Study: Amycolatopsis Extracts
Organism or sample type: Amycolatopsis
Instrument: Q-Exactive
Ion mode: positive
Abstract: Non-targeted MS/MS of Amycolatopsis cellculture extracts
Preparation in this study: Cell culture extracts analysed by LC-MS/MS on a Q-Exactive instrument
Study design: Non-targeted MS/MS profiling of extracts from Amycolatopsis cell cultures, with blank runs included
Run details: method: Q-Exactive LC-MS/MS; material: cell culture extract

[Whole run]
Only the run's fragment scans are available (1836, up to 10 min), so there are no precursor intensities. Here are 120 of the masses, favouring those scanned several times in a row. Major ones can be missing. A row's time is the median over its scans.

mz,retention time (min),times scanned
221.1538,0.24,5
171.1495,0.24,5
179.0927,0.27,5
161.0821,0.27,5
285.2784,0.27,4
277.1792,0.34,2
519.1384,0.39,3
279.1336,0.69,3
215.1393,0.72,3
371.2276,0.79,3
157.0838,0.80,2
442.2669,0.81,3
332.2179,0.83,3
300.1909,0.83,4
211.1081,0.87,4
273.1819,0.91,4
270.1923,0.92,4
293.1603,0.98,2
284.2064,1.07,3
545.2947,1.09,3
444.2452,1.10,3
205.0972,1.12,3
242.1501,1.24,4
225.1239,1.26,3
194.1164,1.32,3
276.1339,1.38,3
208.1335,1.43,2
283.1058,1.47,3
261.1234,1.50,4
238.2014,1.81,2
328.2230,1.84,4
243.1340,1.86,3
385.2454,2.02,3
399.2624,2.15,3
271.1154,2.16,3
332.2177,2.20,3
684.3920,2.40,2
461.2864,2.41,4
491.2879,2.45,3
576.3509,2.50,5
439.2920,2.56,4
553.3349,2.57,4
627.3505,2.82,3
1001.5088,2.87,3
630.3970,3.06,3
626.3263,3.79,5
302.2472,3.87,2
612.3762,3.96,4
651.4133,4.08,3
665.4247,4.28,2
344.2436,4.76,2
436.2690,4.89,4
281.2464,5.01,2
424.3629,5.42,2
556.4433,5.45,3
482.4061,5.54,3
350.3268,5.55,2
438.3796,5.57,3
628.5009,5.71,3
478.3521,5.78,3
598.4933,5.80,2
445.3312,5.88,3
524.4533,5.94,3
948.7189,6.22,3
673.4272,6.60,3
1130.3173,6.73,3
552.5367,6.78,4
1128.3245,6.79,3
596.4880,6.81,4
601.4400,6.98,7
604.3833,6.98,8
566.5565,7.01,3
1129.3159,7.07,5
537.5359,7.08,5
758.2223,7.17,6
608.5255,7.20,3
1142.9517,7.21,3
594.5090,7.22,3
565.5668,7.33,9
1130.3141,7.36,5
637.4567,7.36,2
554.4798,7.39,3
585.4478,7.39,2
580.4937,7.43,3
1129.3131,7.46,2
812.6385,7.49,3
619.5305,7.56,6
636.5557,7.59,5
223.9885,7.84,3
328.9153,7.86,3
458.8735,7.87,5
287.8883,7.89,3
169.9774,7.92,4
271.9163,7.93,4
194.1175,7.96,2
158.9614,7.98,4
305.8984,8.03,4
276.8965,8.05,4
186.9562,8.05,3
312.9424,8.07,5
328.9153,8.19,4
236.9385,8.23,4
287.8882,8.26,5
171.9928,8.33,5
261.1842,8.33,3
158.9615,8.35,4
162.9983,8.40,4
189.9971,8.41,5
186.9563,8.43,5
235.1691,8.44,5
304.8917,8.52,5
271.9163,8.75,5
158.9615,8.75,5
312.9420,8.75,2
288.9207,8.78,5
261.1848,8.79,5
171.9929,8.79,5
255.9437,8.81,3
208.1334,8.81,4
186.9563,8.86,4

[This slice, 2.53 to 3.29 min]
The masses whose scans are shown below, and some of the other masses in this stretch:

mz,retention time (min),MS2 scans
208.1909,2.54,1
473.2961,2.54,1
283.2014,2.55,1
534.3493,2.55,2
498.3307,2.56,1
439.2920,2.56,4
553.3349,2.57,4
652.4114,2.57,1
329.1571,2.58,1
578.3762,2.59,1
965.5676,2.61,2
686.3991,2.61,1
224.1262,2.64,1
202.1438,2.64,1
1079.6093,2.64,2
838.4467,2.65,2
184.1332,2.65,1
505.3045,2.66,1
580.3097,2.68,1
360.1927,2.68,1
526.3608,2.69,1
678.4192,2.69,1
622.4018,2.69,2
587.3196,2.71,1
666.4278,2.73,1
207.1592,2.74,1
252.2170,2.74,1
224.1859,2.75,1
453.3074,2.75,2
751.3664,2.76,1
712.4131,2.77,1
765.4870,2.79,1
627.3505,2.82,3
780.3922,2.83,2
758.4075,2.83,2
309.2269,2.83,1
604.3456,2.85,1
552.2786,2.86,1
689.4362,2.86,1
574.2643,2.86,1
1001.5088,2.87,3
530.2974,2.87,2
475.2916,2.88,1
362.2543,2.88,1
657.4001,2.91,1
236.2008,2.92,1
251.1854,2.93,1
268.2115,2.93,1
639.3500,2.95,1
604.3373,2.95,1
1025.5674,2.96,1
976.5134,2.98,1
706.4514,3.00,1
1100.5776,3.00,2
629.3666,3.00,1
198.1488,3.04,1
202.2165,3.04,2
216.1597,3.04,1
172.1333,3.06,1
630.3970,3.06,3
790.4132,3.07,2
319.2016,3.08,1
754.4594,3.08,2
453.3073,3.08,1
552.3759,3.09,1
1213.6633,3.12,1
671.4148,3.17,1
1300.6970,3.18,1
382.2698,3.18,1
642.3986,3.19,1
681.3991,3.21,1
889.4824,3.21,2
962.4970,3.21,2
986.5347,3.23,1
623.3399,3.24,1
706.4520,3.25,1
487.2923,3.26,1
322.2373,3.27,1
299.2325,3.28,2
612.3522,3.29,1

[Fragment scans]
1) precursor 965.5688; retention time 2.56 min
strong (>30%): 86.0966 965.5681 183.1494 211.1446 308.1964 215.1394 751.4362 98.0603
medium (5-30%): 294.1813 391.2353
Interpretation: Best ion formula, uncertain: C45H77N10O13+. Estimated probability 0.51.
Peaks:
86.0966 C5H12N+
98.0603 C5H8NO+
183.1494 C10H19N2O+
211.1446 C11H19N2O2+
215.1394 C10H19N2O3+
294.1813 C15H24N3O3+
308.1964 C16H26N3O3+
965.5681 C45H77N10O13+ precursor

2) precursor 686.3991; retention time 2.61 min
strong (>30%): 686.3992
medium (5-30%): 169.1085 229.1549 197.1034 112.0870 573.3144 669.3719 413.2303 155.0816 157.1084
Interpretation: Tentatively CCC(C)C(NC(=O)C1CCCN1C(=O)C(Cc1ccccc1)NC(=O)C1CCCN1C(=O)CNC(=O)C(N)CCCNC(=N)N)C(=O)O or a related isomer (C33H51N9O7, [M+H]+). Estimated probability 0.69. Class: Polypeptides.
Peaks:
112.0870 C5H10N3+
155.0816 C7H11N2O2+
157.1084 C6H13N4O+
169.1085 C7H13N4O+
197.1034 C8H13N4O2+
229.1549 C11H21N2O3+
573.3144 C27H41N8O6+
669.3719 C33H49N8O7+ (NH3 lost)
686.3992 C33H52N9O7+ precursor

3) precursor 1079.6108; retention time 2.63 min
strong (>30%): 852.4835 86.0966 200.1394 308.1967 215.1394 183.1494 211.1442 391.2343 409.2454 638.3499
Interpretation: Tentatively CCC(C)C(NC(=O)C(N)CC(N)=O)C(=O)N1CCCC1C(=O)N1CCCC1C(=O)NC(CC(C)C)C(=O)NC(C(=O)NC(CCC(N)=O)C(=O)NC(C(=O)N1CCCC1C(=O)NC(C(=O)O)C(C)C)C(C)O)C(C)O or a related isomer (C49H82N12O15, [M+H]+). Estimated probability 0.51.
Peaks:
86.0966 C5H12N+
183.1494 C10H19N2O+
200.1394 C9H18N3O2+
211.1442 C11H19N2O2+
215.1394 C10H19N2O3+
308.1967 C16H26N3O3+
Candidates for C49H82N12O15 [M+H]+, with the chance of each:
29% CCC(C)C(NC(=O)C(N)CC(N)=O)C(=O)N1CCCC1C(=O)N1CCCC1C(=O)NC(CC(C)C)C(=O)NC(C(=O)NC(CCC(N)=O)C(=O)NC(C(=O)N1CCCC1C(=O)NC(C(=O)O)C(C)C)C(C)O)C(C)O
71% not listed

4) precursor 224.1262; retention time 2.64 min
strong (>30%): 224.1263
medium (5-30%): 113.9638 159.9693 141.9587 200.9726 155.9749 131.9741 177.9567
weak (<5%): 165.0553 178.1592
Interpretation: The ion is C10H19NNaO3+. Another ion of the same compound would help confirm this.

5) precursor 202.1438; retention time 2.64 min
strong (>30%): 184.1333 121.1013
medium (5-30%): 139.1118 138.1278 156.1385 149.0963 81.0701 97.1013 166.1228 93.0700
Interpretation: Tentatively 10-amino-10-oxodecanoic acid, NC(=O)CCCCCCCCC(=O)O (C10H19NO3, [M+H]+). Estimated probability 0.62. Class: Fatty Acyls.
Peaks:
81.0701 C6H9+
93.0700 C7H9+
97.1013 C7H13+
121.1013 C9H13+
138.1278 C9H16N+ (CH2O2 + H2O lost)
139.1118 C9H15O+ (CH5NO2 lost)
149.0963 C10H13O+ (2 H2O + NH3 lost)
156.1385 C9H18NO+ (CH2O2 lost)
166.1228 C10H16NO+ (2 H2O lost)
184.1333 C10H18NO2+ (H2O lost)
Candidates for C10H19NO3 [M+H]+, with the chance of each:
62% 10-amino-10-oxodecanoic acid, NC(=O)CCCCCCCCC(=O)O
8% 8-amino-3,6-dimethyl-8-oxooctanoic acid, CC(CCC(C)CC(=O)O)CC(N)=O
30% not listed

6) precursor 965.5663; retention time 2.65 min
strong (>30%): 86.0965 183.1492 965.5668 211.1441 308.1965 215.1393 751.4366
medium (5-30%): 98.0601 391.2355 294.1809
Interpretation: Best ion formula, uncertain: C45H77N10O13+. Estimated probability 0.51.
Peaks:
86.0965 C5H12N+
98.0601 C5H8NO+
183.1492 C10H19N2O+
211.1441 C11H19N2O2+
215.1393 C10H19N2O3+
294.1809 C15H24N3O3+
308.1965 C16H26N3O3+
965.5668 C45H77N10O13+ precursor

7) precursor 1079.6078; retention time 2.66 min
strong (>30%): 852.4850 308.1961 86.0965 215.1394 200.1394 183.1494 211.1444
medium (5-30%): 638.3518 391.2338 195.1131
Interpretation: Tentatively CCC(C)C(NC(=O)C(N)CC(N)=O)C(=O)N1CCCC1C(=O)N1CCCC1C(=O)NC(CC(C)C)C(=O)NC(C(=O)NC(CCC(N)=O)C(=O)NC(C(=O)N1CCCC1C(=O)NC(C(=O)O)C(C)C)C(C)O)C(C)O or a related isomer (C49H82N12O15, [M+H]+). Estimated probability 0.51.
Peaks:
86.0965 C5H12N+
183.1494 C10H19N2O+
195.1131 C10H15N2O2+
200.1394 C9H18N3O2+
211.1444 C11H19N2O2+
215.1394 C10H19N2O3+
308.1961 C16H26N3O3+
Candidates for C49H82N12O15 [M+H]+, with the chance of each:
29% CCC(C)C(NC(=O)C(N)CC(N)=O)C(=O)N1CCCC1C(=O)N1CCCC1C(=O)NC(CC(C)C)C(=O)NC(C(=O)NC(CCC(N)=O)C(=O)NC(C(=O)N1CCCC1C(=O)NC(C(=O)O)C(C)C)C(C)O)C(C)O
71% not listed

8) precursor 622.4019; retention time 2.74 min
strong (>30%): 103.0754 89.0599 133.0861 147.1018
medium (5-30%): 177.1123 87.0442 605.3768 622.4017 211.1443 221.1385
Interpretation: Tentatively COCCOCCOCCOCCOCCOCCOCCOCCOCCOCCOCCOCCOCCO (C27H56O14, [M+NH4]+). Estimated probability 0.64. Class: Organooxygen compounds.
Peaks:
87.0442 C4H7O2+
89.0599 C4H9O2+
103.0754 C5H11O2+
133.0861 C6H13O3+
147.1018 C7H15O3+
177.1123 C8H17O4+
221.1385 C10H21O5+
605.3768 C27H57O14+ (NH3 lost)
622.4017 C27H60NO14+ precursor
Candidates for C27H56O14 [M+NH4]+, with the chance of each:
64% COCCOCCOCCOCCOCCOCCOCCOCCOCCOCCOCCOCCOCCO
36% not listed

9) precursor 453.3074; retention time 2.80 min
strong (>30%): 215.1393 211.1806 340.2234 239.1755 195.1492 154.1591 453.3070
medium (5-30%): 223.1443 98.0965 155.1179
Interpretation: Ion C23H41N4O5+, likely [M+H]+ of C23H40N4O5; structure open. Estimated probability 0.75.
Peaks:
98.0965 C6H12N+
154.1591 C10H20N+
155.1179 C8H15N2O+
195.1492 C11H19N2O+
211.1806 C12H23N2O+
215.1393 C10H19N2O3+
223.1443 C12H19N2O2+
239.1755 C13H23N2O2+
340.2234 C17H30N3O4+
453.3070 C23H41N4O5+ precursor

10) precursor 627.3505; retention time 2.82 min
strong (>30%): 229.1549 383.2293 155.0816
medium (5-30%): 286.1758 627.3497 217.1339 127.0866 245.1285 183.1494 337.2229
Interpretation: [M+H]+ of C32H46N6O7; probably Isoleucine, L-prolyl-phenylalanyl-prolylglycyl-prolyl-, CCC(C)C(NC(=O)C1CCCN1C(=O)CNC(=O)C1CCCN1C(=O)C(Cc1ccccc1)NC(=O)C1CCCN1)C(=O)O or a near isomer. Estimated probability 0.72. Class: Polypeptides.
Peaks:
127.0866 C6H11N2O+
155.0816 C7H11N2O2+
183.1494 C10H19N2O+
217.1339 C13H17N2O+
229.1549 C11H21N2O3+
245.1285 C14H17N2O2+
286.1758 C13H24N3O4+
383.2293 C18H31N4O5+
627.3497 C32H47N6O7+ precursor

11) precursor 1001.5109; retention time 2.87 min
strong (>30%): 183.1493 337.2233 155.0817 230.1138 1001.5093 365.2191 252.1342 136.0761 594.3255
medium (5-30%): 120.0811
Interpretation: Tentatively CCC(C)C(NC(=O)C1CCCN1C(=O)CNC(=O)C1CCCN1C(=O)C(Cc1ccccc1)NC(=O)C1CCCN1C(=O)C(N)Cc1ccc(O)cc1)C(=O)N1CCCC1C(=O)NC(CC(N)=O)C(=O)O or a related isomer (C50H68N10O12, [M+H]+). Estimated probability 0.52.
Peaks:
120.0811 C8H10N+
136.0761 C8H10NO+
155.0817 C7H11N2O2+
183.1493 C10H19N2O+
230.1138 C9H16N3O4+
252.1342 C12H18N3O3+
1001.5093 C50H69N10O12+ precursor
Candidates for C50H68N10O12 [M+H]+, with the chance of each:
39% CCC(C)C(NC(=O)C1CCCN1C(=O)CNC(=O)C1CCCN1C(=O)C(Cc1ccccc1)NC(=O)C1CCCN1C(=O)C(N)Cc1ccc(O)cc1)C(=O)N1CCCC1C(=O)NC(CC(N)=O)C(=O)O
61% not listed

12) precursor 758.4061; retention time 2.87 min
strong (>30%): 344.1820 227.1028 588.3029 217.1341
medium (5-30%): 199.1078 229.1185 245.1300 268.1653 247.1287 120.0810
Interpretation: Ion C37H56N7O10+, likely [M+H]+ of C37H55N7O10; structure open. Estimated probability 0.85. Class: Carboxylic acids and derivatives.
Peaks:
120.0810 C8H10N+
199.1078 C9H15N2O3+
217.1341 C13H17N2O+
227.1028 C10H15N2O4+
229.1185 C10H17N2O4+
247.1287 C10H19N2O5+
268.1653 C13H22N3O3+
588.3029 C29H42N5O8+
Candidates for C37H55N7O10 [M+H]+, with the chance of each:
22% CC(NC(=O)C(N)C(C)C)C(=O)N1CCCC1C(=O)NC(Cc1ccccc1)C(=O)N1CCCC1C(=O)NC(CCC(=O)O)C(=O)NC(C(=O)O)C(C)C (in silico)
78% not listed

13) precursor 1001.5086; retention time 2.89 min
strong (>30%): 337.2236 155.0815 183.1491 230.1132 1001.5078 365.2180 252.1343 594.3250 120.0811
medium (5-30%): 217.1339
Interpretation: Tentatively CCC(C)C(NC(=O)C1CCCN1C(=O)CNC(=O)C1CCCN1C(=O)C(Cc1ccccc1)NC(=O)C1CCCN1C(=O)C(N)Cc1ccc(O)cc1)C(=O)N1CCCC1C(=O)NC(CC(N)=O)C(=O)O or a related isomer (C50H68N10O12, [M+H]+). Estimated probability 0.51.
Peaks:
120.0811 C8H10N+
155.0815 C7H11N2O2+
183.1491 C10H19N2O+
217.1339 C13H17N2O+
230.1132 C9H16N3O4+
252.1343 C12H18N3O3+
1001.5078 C50H69N10O12+ precursor
Candidates for C50H68N10O12 [M+H]+, with the chance of each:
39% CCC(C)C(NC(=O)C1CCCN1C(=O)CNC(=O)C1CCCN1C(=O)C(Cc1ccccc1)NC(=O)C1CCCN1C(=O)C(N)Cc1ccc(O)cc1)C(=O)N1CCCC1C(=O)NC(CC(N)=O)C(=O)O
61% not listed

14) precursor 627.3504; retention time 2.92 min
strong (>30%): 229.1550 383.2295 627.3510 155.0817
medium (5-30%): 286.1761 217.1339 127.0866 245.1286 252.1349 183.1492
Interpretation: [M+H]+ of C32H46N6O7; probably Isoleucine, L-prolyl-phenylalanyl-prolylglycyl-prolyl-, CCC(C)C(NC(=O)C1CCCN1C(=O)CNC(=O)C1CCCN1C(=O)C(Cc1ccccc1)NC(=O)C1CCCN1)C(=O)O or a near isomer. Estimated probability 0.72. Class: Polypeptides.
Peaks:
127.0866 C6H11N2O+
155.0817 C7H11N2O2+
183.1492 C10H19N2O+
217.1339 C13H17N2O+
229.1550 C11H21N2O3+
245.1286 C14H17N2O2+
252.1349 C12H18N3O3+
286.1761 C13H24N3O4+
383.2295 C18H31N4O5+
627.3510 C32H47N6O7+ precursor

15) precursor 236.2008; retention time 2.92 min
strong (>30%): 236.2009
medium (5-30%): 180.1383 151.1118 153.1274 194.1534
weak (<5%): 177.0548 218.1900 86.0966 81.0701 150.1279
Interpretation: Ion C15H26NO+, likely [M+H]+ of C15H25NO; structure open. Estimated probability 0.72.
Peaks:
81.0701 C6H9+
86.0966 C5H12N+
150.1279 C10H16N+ (C5H10O lost)
151.1118 C10H15O+ (C5H11N lost)
153.1274 C10H17O+ (C5H9N lost)
180.1383 C11H18NO+ (C4H8 lost)
194.1534 C12H20NO+ (C3H6 lost)
218.1900 C15H24N+ (H2O lost)
236.2009 C15H26NO+ precursor

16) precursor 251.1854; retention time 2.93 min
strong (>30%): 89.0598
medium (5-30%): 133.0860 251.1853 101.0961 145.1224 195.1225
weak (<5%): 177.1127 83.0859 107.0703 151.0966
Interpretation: Tetraethyleneglycol monobutyl ether, C12H26O5, [M+H]+, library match (level 2). SMILES CCCCOCCOCCOCCOCCO.
Peaks:
83.0859 C6H11+
89.0598 C4H9O2+
101.0961 C6H13O+
107.0703 C4H11O3+
133.0860 C6H13O3+
145.1224 C8H17O2+
151.0966 C6H15O4+
177.1127 C8H17O4+ (C4H10O lost)
195.1225 C8H19O5+ (C4H8 lost)
251.1853 C12H27O5+ precursor

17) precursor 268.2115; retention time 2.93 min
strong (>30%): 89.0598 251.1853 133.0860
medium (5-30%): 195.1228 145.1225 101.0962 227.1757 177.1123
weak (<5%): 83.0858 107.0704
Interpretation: Appears at about the same time as scan 16, and together they fit one molecule, C12H26O5, as [M+H]+ there and [M+NH4]+ here. C12H26O5, seen as [M+NH4]+; assigned to Tetraethyleneglycol monobutyl ether, CCCCOCCOCCOCCOCCO. Estimated probability 0.92. Class: Organooxygen compounds.
Peaks:
83.0858 C6H11+
89.0598 C4H9O2+
101.0962 C6H13O+
107.0704 C4H11O3+
133.0860 C6H13O3+
145.1225 C8H17O2+
195.1228 C8H19O5+ (C4H11N lost)
251.1853 C12H27O5+ (NH3 lost)
Candidates for C12H26O5 [M+NH4]+, with the chance of each:
92% Tetraethyleneglycol monobutyl ether, CCCCOCCOCCOCCOCCO
8% not listed

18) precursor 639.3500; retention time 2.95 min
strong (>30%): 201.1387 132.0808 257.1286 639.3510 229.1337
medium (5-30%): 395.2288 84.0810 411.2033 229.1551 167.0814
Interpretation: Ion C33H47N6O7+, likely [M+H]+ of C33H46N6O7; structure open. Estimated probability 0.97.
Peaks:
84.0810 C5H10N+
132.0808 C9H10N+
167.0814 C8H11N2O2+
201.1387 C13H17N2+
229.1337 C14H17N2O+
229.1551 C11H21N2O3+
257.1286 C15H17N2O2+
395.2288 C19H31N4O5+
411.2033 C22H27N4O4+
639.3510 C33H47N6O7+ precursor

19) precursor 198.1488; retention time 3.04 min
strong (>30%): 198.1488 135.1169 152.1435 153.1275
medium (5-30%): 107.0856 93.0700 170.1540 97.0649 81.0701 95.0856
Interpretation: The ion is C11H20NO2+. Estimated probability 1.00.
Peaks:
81.0701 C6H9+
93.0700 C7H9+
95.0856 C7H11+
97.0649 C6H9O+
107.0856 C8H11+ (C3H9NO2 lost)
135.1169 C10H15+ (CH5NO2 lost)
152.1435 C10H18N+ (CH2O2 lost)
153.1275 C10H17O+ (CH3NO lost)
170.1540 C10H20NO+ (CO lost)
198.1488 C11H20NO2+ precursor

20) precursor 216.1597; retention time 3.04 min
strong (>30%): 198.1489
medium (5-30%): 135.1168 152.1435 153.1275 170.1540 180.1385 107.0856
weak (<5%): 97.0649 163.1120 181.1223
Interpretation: Ion C11H22NO3+, likely [M+H]+ of C11H21NO3; structure open. Estimated probability 1.00.
Peaks:
97.0649 C6H9O+
107.0856 C8H11+
135.1168 C10H15+
152.1435 C10H18N+ (CH2O2 + H2O lost)
153.1275 C10H17O+ (CH5NO2 lost)
163.1120 C11H15O+ (2 H2O + NH3 lost)
170.1540 C10H20NO+ (CH2O2 lost)
180.1385 C11H18NO+ (2 H2O lost)
198.1489 C11H20NO2+ (H2O lost)
Candidates for C11H21NO3 [M+H]+, with the chance of each:
19% 11-amino-11-oxoundecanoic acid, NC(=O)CCCCCCCCCC(=O)O (in silico)
3% 11-amino-2-oxoundecanoic acid, NCCCCCCCCCC(=O)C(=O)O
78% not listed

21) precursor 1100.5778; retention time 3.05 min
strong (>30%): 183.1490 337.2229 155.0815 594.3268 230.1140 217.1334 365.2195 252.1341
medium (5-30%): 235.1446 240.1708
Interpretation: Tentatively CCC(C)C(NC(=O)C1CCCN1C(=O)CNC(=O)C1CCCN1C(=O)C(Cc1ccccc1)NC(=O)C1CCCN1C(=O)C(Cc1ccc(O)cc1)NC(=O)C(N)C(C)C)C(=O)N1CCCC1C(=O)NC(CC(N)=O)C(=O)O or a related isomer (C55H77N11O13, [M+H]+). Estimated probability 0.51. Class: Carboxylic acids and derivatives.
Peaks:
155.0815 C7H11N2O2+
183.1490 C10H19N2O+
217.1334 C13H17N2O+
235.1446 C13H19N2O2+
240.1708 C12H22N3O2+
252.1341 C12H18N3O3+
Candidates for C55H77N11O13 [M+H]+, with the chance of each:
20% CCC(C)C(NC(=O)C1CCCN1C(=O)CNC(=O)C1CCCN1C(=O)C(Cc1ccccc1)NC(=O)C1CCCN1C(=O)C(Cc1ccc(O)cc1)NC(=O)C(N)C(C)C)C(=O)N1CCCC1C(=O)NC(CC(N)=O)C(=O)O
80% not listed

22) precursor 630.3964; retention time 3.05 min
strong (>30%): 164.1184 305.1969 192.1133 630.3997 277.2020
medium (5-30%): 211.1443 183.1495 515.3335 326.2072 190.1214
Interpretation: Best ion formula, uncertain: C32H52N7O6+. Estimated probability 0.61.
Peaks:
164.1184 C9H14N3+
183.1495 C10H19N2O+
192.1133 C10H14N3O+
211.1443 C11H19N2O2+
326.2072 C16H28N3O4+
515.3335 C27H43N6O4+
630.3997 C32H52N7O6+ precursor

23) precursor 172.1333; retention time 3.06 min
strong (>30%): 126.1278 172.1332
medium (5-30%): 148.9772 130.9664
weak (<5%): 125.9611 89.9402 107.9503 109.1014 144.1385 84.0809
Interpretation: Ion C9H18NO2+, likely [M+H]+ of C9H17NO2; structure open. Estimated probability 0.97.
Peaks:
126.1278 C8H16N+ (CH2O2 lost)
172.1332 C9H18NO2+ precursor

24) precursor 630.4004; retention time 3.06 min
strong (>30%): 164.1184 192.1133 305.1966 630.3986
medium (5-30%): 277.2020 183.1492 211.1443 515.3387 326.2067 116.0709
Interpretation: Best ion formula, uncertain: C32H52N7O6+. Estimated probability 0.61.
Peaks:
116.0709 C5H10NO2+
164.1184 C9H14N3+
183.1492 C10H19N2O+
192.1133 C10H14N3O+
211.1443 C11H19N2O2+
326.2067 C16H28N3O4+
630.3986 C32H52N7O6+ precursor

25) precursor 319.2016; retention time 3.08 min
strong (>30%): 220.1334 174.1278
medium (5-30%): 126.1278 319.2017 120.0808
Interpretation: Best ion formula, uncertain: C18H27N2O3+. Estimated probability 0.54.
Peaks:
120.0808 C8H10N+
126.1278 C8H16N+
174.1278 C12H16N+
220.1334 C13H18NO2+ (C5H9NO lost)
319.2017 C18H27N2O3+ precursor

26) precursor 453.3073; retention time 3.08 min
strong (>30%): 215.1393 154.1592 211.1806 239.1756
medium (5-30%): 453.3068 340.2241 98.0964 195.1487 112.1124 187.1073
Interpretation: Ion C23H41N4O5+, likely [M+H]+ of C23H40N4O5; structure open. Estimated probability 0.73.
Peaks:
98.0964 C6H12N+
112.1124 C7H14N+
154.1592 C10H20N+
187.1073 C8H15N2O3+
195.1487 C11H19N2O+
211.1806 C12H23N2O+
215.1393 C10H19N2O3+
239.1756 C13H23N2O2+
340.2241 C17H30N3O4+
453.3068 C23H41N4O5+ precursor

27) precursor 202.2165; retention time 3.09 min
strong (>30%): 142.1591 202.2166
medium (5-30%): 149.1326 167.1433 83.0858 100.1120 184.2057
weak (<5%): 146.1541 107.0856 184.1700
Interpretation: Ion C12H28NO+, likely [M+H]+ of C12H27NO; structure open. Estimated probability 0.96.
Peaks:
83.0858 C6H11+
100.1120 C6H14N+
142.1591 C9H20N+ (C3H8O lost)
184.2057 C12H26N+ (H2O lost)
202.2166 C12H28NO+ precursor

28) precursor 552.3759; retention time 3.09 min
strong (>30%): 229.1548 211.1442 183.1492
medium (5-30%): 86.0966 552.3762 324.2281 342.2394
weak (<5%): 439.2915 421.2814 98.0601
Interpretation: Ion C28H50N5O6+, likely [M+H]+ of C28H49N5O6; structure open. Estimated probability 1.00. Class: Carboxylic acids and derivatives.
Peaks:
86.0966 C5H12N+
183.1492 C10H19N2O+
211.1442 C11H19N2O2+
229.1548 C11H21N2O3+
324.2281 C17H30N3O3+
342.2394 C17H32N3O4+
552.3762 C28H50N5O6+ precursor
Candidates for C28H49N5O6 [M+H]+, with the chance of each:
33% CC(C)CC(N)C(=O)N1CCCC1C(=O)NC(CC(C)C)C(=O)N1CCCC1C(=O)NC(CC(C)C)C(=O)O
10% CCC(C)C(N)C(=O)N1CCCC1C(=O)NC(C(=O)N1CCCC1C(=O)NC(C(=O)O)C(C)CC)C(C)CC (in silico)
57% not listed

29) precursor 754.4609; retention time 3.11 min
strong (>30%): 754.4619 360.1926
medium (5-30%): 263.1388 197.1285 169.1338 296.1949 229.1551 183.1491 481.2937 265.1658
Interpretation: Low-mass fragments fit 169.1338 C9H17N2O+.

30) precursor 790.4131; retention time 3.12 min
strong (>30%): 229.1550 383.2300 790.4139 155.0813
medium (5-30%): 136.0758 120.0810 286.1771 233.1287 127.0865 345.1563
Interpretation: [M+H]+ of C41H55N7O9; probably CCC(C)C(NC(=O)C1CCCN1C(=O)CNC(=O)C1CCCN1C(=O)C(Cc1ccccc1)NC(=O)C1CCCN1C(=O)C(N)Cc1ccc(O)cc1)C(=O)O or a near isomer. Estimated probability 0.75.
Peaks:
120.0810 C8H10N+
127.0865 C6H11N2O+
136.0758 C8H10NO+
155.0813 C7H11N2O2+
229.1550 C11H21N2O3+
233.1287 C13H17N2O2+
383.2300 C18H31N4O5+
790.4139 C41H56N7O9+ precursor

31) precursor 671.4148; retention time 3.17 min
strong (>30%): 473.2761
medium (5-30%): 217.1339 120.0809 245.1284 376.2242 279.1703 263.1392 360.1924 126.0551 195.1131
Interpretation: Ion C35H55N6O7+, likely [M+H]+ of C35H54N6O7; structure open. Estimated probability 1.00. Class: Polypeptides.
Peaks:
120.0809 C8H10N+
126.0551 C6H8NO2+
195.1131 C10H15N2O2+
217.1339 C13H17N2O+
245.1284 C14H17N2O2+
263.1392 C14H19N2O3+
279.1703 C15H23N2O3+
360.1924 C19H26N3O4+
376.2242 C20H30N3O4+
473.2761 C25H37N4O5+
Candidates for C35H54N6O7 [M+H]+, with the chance of each:
47% CC(C)CC(NC(=O)C(Cc1ccccc1)NC(=O)C1CCCN1C(=O)C1CCCN1C(=O)C(NC(=O)C(N)C(C)C)C(C)C)C(=O)O
3% CCC(C)C(NC(=O)C(Cc1ccccc1)NC(=O)C1CCCN1C(=O)C1CCCN1C(=O)C(NC(=O)C(N)C(C)C)C(C)C)C(=O)O (in silico)
50% not listed

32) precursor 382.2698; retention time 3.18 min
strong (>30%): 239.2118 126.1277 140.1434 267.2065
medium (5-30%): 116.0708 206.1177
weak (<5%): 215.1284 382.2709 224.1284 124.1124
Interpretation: Ion C20H36N3O4+, likely [M+H]+ of C20H35N3O4; structure open. Estimated probability 0.93. Class: Carboxylic acids and derivatives.
Peaks:
116.0708 C5H10NO2+
126.1277 C8H16N+
140.1434 C9H18N+
206.1177 C12H16NO2+
215.1284 C11H19O4+
239.2118 C14H27N2O+
267.2065 C15H27N2O2+
382.2709 C20H36N3O4+ precursor
Candidates for C20H35N3O4 [M+H]+, with the chance of each:
17% CCC(C)C(NC(=O)C(N)CC1CCCCC1)C(=O)N1CCCC1C(=O)O
83% not listed

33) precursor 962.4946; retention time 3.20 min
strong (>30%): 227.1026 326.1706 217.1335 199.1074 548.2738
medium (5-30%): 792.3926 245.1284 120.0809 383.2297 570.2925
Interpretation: Ion C48H68N9O12+, likely [M+H]+ of C48H67N9O12; structure open. Estimated probability 0.92.
Peaks:
120.0809 C8H10N+
199.1074 C9H15N2O3+
217.1335 C13H17N2O+
227.1026 C10H15N2O4+
245.1284 C14H17N2O2+
326.1706 C15H24N3O5+
Candidates for C48H67N9O12 [M+H]+, with the chance of each:
11% CC(NC(=O)C(N)C(C)C)C(=O)N1CCCC1C(=O)NC(Cc1ccccc1)C(=O)N1CCCC1C(=O)NC(CCC(=O)O)C(=O)NC(C(=O)NC(Cc1ccccc1)C(=O)NCC(=O)O)C(C)C (in silico)
89% not listed

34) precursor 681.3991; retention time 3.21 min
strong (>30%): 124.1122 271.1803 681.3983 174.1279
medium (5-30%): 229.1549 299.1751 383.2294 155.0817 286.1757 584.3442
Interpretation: Ion C36H53N6O7+, likely [M+H]+ of C36H52N6O7; structure open. Estimated probability 0.94.
Peaks:
124.1122 C8H14N+
155.0817 C7H11N2O2+
174.1279 C12H16N+
229.1549 C11H21N2O3+
271.1803 C17H23N2O+
286.1757 C13H24N3O4+
299.1751 C18H23N2O2+
383.2294 C18H31N4O5+
584.3442 C31H46N5O6+ (C5H7NO lost)
681.3983 C36H53N6O7+ precursor

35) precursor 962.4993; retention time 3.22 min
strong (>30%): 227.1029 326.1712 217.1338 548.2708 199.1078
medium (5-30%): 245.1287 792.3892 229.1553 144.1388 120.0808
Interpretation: Ion C48H68N9O12+, likely [M+H]+ of C48H67N9O12; structure open. Estimated probability 0.88. Class: Carboxylic acids and derivatives.
Peaks:
120.0808 C8H10N+
144.1388 C8H18NO+
199.1078 C9H15N2O3+
217.1338 C13H17N2O+
227.1029 C10H15N2O4+
229.1553 C11H21N2O3+
245.1287 C14H17N2O2+
Candidates for C48H67N9O12 [M+H]+, with the chance of each:
11% CC(NC(=O)C(N)C(C)C)C(=O)N1CCCC1C(=O)NC(Cc1ccccc1)C(=O)N1CCCC1C(=O)NC(CCC(=O)O)C(=O)NC(C(=O)NC(Cc1ccccc1)C(=O)NCC(=O)O)C(C)C (in silico)
89% not listed

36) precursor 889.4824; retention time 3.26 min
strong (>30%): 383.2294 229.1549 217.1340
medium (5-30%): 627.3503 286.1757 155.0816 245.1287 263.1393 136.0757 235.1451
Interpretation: Tentatively CCC(C)C(NC(=O)C1CCCN1C(=O)CNC(=O)C1CCCN1C(=O)C(Cc1ccccc1)NC(=O)C1CCCN1C(=O)C(Cc1ccc(O)cc1)NC(=O)C(N)C(C)C)C(=O)O or a related isomer (C46H64N8O10, [M+H]+). Estimated probability 0.51.
Peaks:
136.0757 C8H10NO+
155.0816 C7H11N2O2+
217.1340 C13H17N2O+
229.1549 C11H21N2O3+
235.1451 C13H19N2O2+
245.1287 C14H17N2O2+
263.1393 C14H19N2O3+
286.1757 C13H24N3O4+
Candidates for C46H64N8O10 [M+H]+, with the chance of each:
37% CCC(C)C(NC(=O)C1CCCN1C(=O)CNC(=O)C1CCCN1C(=O)C(Cc1ccccc1)NC(=O)C1CCCN1C(=O)C(Cc1ccc(O)cc1)NC(=O)C(N)C(C)C)C(=O)O
3% CCC(C)C(NC(=O)C1CCCN1C(=O)CNC(=O)C1CCCN1C(=O)C(Cc1ccccc1)NC(=O)C1CCCN1C(=O)C(NC(=O)C(N)Cc1ccc(O)cc1)C(C)C)C(=O)O (in silico)
60% not listed

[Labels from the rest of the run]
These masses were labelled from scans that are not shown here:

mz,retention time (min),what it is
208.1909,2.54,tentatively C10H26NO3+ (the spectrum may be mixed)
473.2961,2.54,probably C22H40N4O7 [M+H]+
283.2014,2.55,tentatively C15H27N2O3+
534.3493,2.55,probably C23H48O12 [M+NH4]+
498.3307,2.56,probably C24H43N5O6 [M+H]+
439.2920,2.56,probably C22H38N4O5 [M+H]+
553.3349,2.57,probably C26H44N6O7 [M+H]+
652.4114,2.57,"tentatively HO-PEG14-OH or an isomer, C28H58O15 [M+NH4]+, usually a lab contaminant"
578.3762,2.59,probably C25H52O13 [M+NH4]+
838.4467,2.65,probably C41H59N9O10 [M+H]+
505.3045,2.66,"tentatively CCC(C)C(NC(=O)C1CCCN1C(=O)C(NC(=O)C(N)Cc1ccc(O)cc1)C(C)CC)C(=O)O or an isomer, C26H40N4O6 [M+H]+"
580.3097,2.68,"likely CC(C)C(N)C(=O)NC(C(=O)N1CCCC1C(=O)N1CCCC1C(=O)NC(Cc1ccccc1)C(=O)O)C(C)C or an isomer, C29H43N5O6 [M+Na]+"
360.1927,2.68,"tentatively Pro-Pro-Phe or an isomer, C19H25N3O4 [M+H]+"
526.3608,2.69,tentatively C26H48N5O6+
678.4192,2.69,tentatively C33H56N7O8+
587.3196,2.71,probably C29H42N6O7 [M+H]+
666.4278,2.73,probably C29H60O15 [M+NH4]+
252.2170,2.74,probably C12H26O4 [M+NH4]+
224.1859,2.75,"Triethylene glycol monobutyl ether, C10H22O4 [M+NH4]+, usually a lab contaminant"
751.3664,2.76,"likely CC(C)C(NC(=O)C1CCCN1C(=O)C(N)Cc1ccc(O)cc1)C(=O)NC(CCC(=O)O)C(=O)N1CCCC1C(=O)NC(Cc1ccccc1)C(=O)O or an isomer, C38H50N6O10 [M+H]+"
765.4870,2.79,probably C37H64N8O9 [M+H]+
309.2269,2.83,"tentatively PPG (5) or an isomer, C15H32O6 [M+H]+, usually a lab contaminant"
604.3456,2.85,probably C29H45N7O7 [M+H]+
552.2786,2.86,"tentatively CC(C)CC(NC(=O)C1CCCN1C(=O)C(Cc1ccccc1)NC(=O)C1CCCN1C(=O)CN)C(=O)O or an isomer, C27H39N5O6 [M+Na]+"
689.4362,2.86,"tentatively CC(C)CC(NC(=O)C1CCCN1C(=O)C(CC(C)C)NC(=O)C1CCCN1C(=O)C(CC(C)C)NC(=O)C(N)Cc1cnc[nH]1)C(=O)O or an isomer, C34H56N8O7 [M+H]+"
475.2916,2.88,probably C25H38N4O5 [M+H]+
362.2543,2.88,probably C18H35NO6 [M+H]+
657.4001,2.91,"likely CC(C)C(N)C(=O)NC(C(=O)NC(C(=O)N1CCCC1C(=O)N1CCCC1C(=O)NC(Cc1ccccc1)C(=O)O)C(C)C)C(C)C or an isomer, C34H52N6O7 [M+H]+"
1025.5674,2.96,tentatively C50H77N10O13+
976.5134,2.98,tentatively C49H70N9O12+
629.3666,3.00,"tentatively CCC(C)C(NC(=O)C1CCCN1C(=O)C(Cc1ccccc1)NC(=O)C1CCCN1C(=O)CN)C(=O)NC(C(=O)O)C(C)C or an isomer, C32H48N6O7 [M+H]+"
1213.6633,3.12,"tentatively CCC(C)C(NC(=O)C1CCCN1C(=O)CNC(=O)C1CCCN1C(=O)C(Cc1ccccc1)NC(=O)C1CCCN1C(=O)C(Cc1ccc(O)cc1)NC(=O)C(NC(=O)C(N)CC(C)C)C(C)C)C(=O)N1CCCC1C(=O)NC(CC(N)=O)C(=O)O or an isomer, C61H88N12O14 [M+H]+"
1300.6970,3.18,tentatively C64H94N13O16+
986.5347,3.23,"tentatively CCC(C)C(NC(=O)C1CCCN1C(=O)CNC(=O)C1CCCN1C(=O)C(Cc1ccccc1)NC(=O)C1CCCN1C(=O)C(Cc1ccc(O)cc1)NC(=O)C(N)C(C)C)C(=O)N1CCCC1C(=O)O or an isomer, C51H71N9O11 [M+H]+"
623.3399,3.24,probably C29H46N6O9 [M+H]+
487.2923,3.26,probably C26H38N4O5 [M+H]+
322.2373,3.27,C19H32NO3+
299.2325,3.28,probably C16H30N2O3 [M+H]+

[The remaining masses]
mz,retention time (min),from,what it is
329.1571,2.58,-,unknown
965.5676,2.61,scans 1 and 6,tentatively C45H77N10O13+
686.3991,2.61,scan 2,"tentatively CCC(C)C(NC(=O)C1CCCN1C(=O)C(Cc1ccccc1)NC(=O)C1CCCN1C(=O)CNC(=O)C(N)CCCNC(=N)N)C(=O)O or an isomer, C33H51N9O7 [M+H]+"
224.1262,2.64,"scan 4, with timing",probably [M+Na]+ of the molecule that gives 202.1438 (tentatively 10-amino-10-oxodecanoic acid)
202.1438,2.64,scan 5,"tentatively 10-amino-10-oxodecanoic acid, C10H19NO3 [M+H]+"
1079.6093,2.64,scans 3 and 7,"tentatively CCC(C)C(NC(=O)C(N)CC(N)=O)C(=O)N1CCCC1C(=O)N1CCCC1C(=O)NC(CC(C)C)C(=O)NC(C(=O)NC(CCC(N)=O)C(=O)NC(C(=O)N1CCCC1C(=O)NC(C(=O)O)C(C)C)C(C)O)C(C)O or an isomer, C49H82N12O15 [M+H]+"
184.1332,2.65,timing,probably [M+H-H2O]+ of the molecule that gives 202.1438 (tentatively 10-amino-10-oxodecanoic acid)
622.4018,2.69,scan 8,"tentatively COCCOCCOCCOCCOCCOCCOCCOCCOCCOCCOCCOCCOCCO, C27H56O14 [M+NH4]+, usually a lab contaminant"
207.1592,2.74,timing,"probably [M+H]+ of the molecule that gives 224.1859 (Triethylene glycol monobutyl ether), usually a lab contaminant"
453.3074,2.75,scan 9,probably C23H40N4O5 [M+H]+
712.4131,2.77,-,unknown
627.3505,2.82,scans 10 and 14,"likely Isoleucine, L-prolyl-phenylalanyl-prolylglycyl-prolyl- or an isomer, C32H46N6O7 [M+H]+"
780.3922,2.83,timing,probably [M+Na]+ of the molecule that gives 758.4075 (C37H55N7O10)
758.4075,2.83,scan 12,probably C37H55N7O10 [M+H]+
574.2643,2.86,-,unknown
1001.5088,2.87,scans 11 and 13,"tentatively CCC(C)C(NC(=O)C1CCCN1C(=O)CNC(=O)C1CCCN1C(=O)C(Cc1ccccc1)NC(=O)C1CCCN1C(=O)C(N)Cc1ccc(O)cc1)C(=O)N1CCCC1C(=O)NC(CC(N)=O)C(=O)O or an isomer, C50H68N10O12 [M+H]+"
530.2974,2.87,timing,probably [M+H]+ of the molecule that gives 552.2786 (C27H39N5O6)
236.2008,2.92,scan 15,probably C15H25NO [M+H]+
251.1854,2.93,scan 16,"putatively Tetraethyleneglycol monobutyl ether, C12H26O5 [M+H]+, usually a lab contaminant"
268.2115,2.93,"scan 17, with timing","probably [M+NH4]+ of the molecule that gives 251.1854 (putatively Tetraethyleneglycol monobutyl ether), usually a lab contaminant"
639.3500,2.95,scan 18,probably C33H46N6O7 [M+H]+
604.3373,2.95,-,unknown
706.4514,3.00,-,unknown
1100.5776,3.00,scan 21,"tentatively CCC(C)C(NC(=O)C1CCCN1C(=O)CNC(=O)C1CCCN1C(=O)C(Cc1ccccc1)NC(=O)C1CCCN1C(=O)C(Cc1ccc(O)cc1)NC(=O)C(N)C(C)C)C(=O)N1CCCC1C(=O)NC(CC(N)=O)C(=O)O or an isomer, C55H77N11O13 [M+H]+"
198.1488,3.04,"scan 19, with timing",probably [M+H-H2O]+ of the molecule that gives 216.1597 (C11H21NO3)
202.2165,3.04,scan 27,probably C12H27NO [M+H]+
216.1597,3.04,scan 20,probably C11H21NO3 [M+H]+
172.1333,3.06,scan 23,probably C9H17NO2 [M+H]+
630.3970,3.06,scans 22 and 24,tentatively C32H52N7O6+
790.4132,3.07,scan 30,"likely CCC(C)C(NC(=O)C1CCCN1C(=O)CNC(=O)C1CCCN1C(=O)C(Cc1ccccc1)NC(=O)C1CCCN1C(=O)C(N)Cc1ccc(O)cc1)C(=O)O or an isomer, C41H55N7O9 [M+H]+"
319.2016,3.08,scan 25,tentatively C18H27N2O3+
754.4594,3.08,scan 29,unknown
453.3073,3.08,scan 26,probably C23H40N4O5 [M+H]+
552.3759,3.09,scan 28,probably C28H49N5O6 [M+H]+
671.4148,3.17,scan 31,probably C35H54N6O7 [M+H]+
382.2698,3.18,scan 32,probably C20H35N3O4 [M+H]+
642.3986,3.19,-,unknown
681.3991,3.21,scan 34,probably C36H52N6O7 [M+H]+
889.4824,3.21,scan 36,"tentatively CCC(C)C(NC(=O)C1CCCN1C(=O)CNC(=O)C1CCCN1C(=O)C(Cc1ccccc1)NC(=O)C1CCCN1C(=O)C(Cc1ccc(O)cc1)NC(=O)C(N)C(C)C)C(=O)O or an isomer, C46H64N8O10 [M+H]+"
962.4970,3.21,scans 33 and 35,probably C48H67N9O12 [M+H]+
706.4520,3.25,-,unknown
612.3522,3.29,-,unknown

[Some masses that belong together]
- At 2.64 min, 3 masses probably come from one molecule, tentatively 10-amino-10-oxodecanoic acid (C10H19NO3): 202.1438 [M+H]+, 224.1262 [M+Na]+ and 184.1332 [M+H-H2O]+.
- At 2.75 min, 2 masses probably come from one molecule, Triethylene glycol monobutyl ether (C10H22O4), usually a lab contaminant: 224.1859 [M+NH4]+ and 207.1592 [M+H]+.
- At 2.83 min, 2 masses probably come from one molecule, C37H55N7O10: 758.4075 [M+H]+ and 780.3922 [M+Na]+.
- At 2.86 min, 2 masses probably come from one molecule, tentatively CC(C)CC(NC(=O)C1CCCN1C(=O)C(Cc1ccccc1)NC(=O)C1CCCN1C(=O)CN)C(=O)O or an isomer (C27H39N5O6): 552.2786 [M+Na]+ and 530.2974 [M+H]+.
- At 2.93 min, 2 masses probably come from one molecule, putatively Tetraethyleneglycol monobutyl ether (C12H26O5), usually a lab contaminant: 251.1854 [M+H]+ and 268.2115 [M+NH4]+.
- At 3.04 min, 2 masses probably come from one molecule, C11H21NO3: 216.1597 [M+H]+ and 198.1488 [M+H-H2O]+.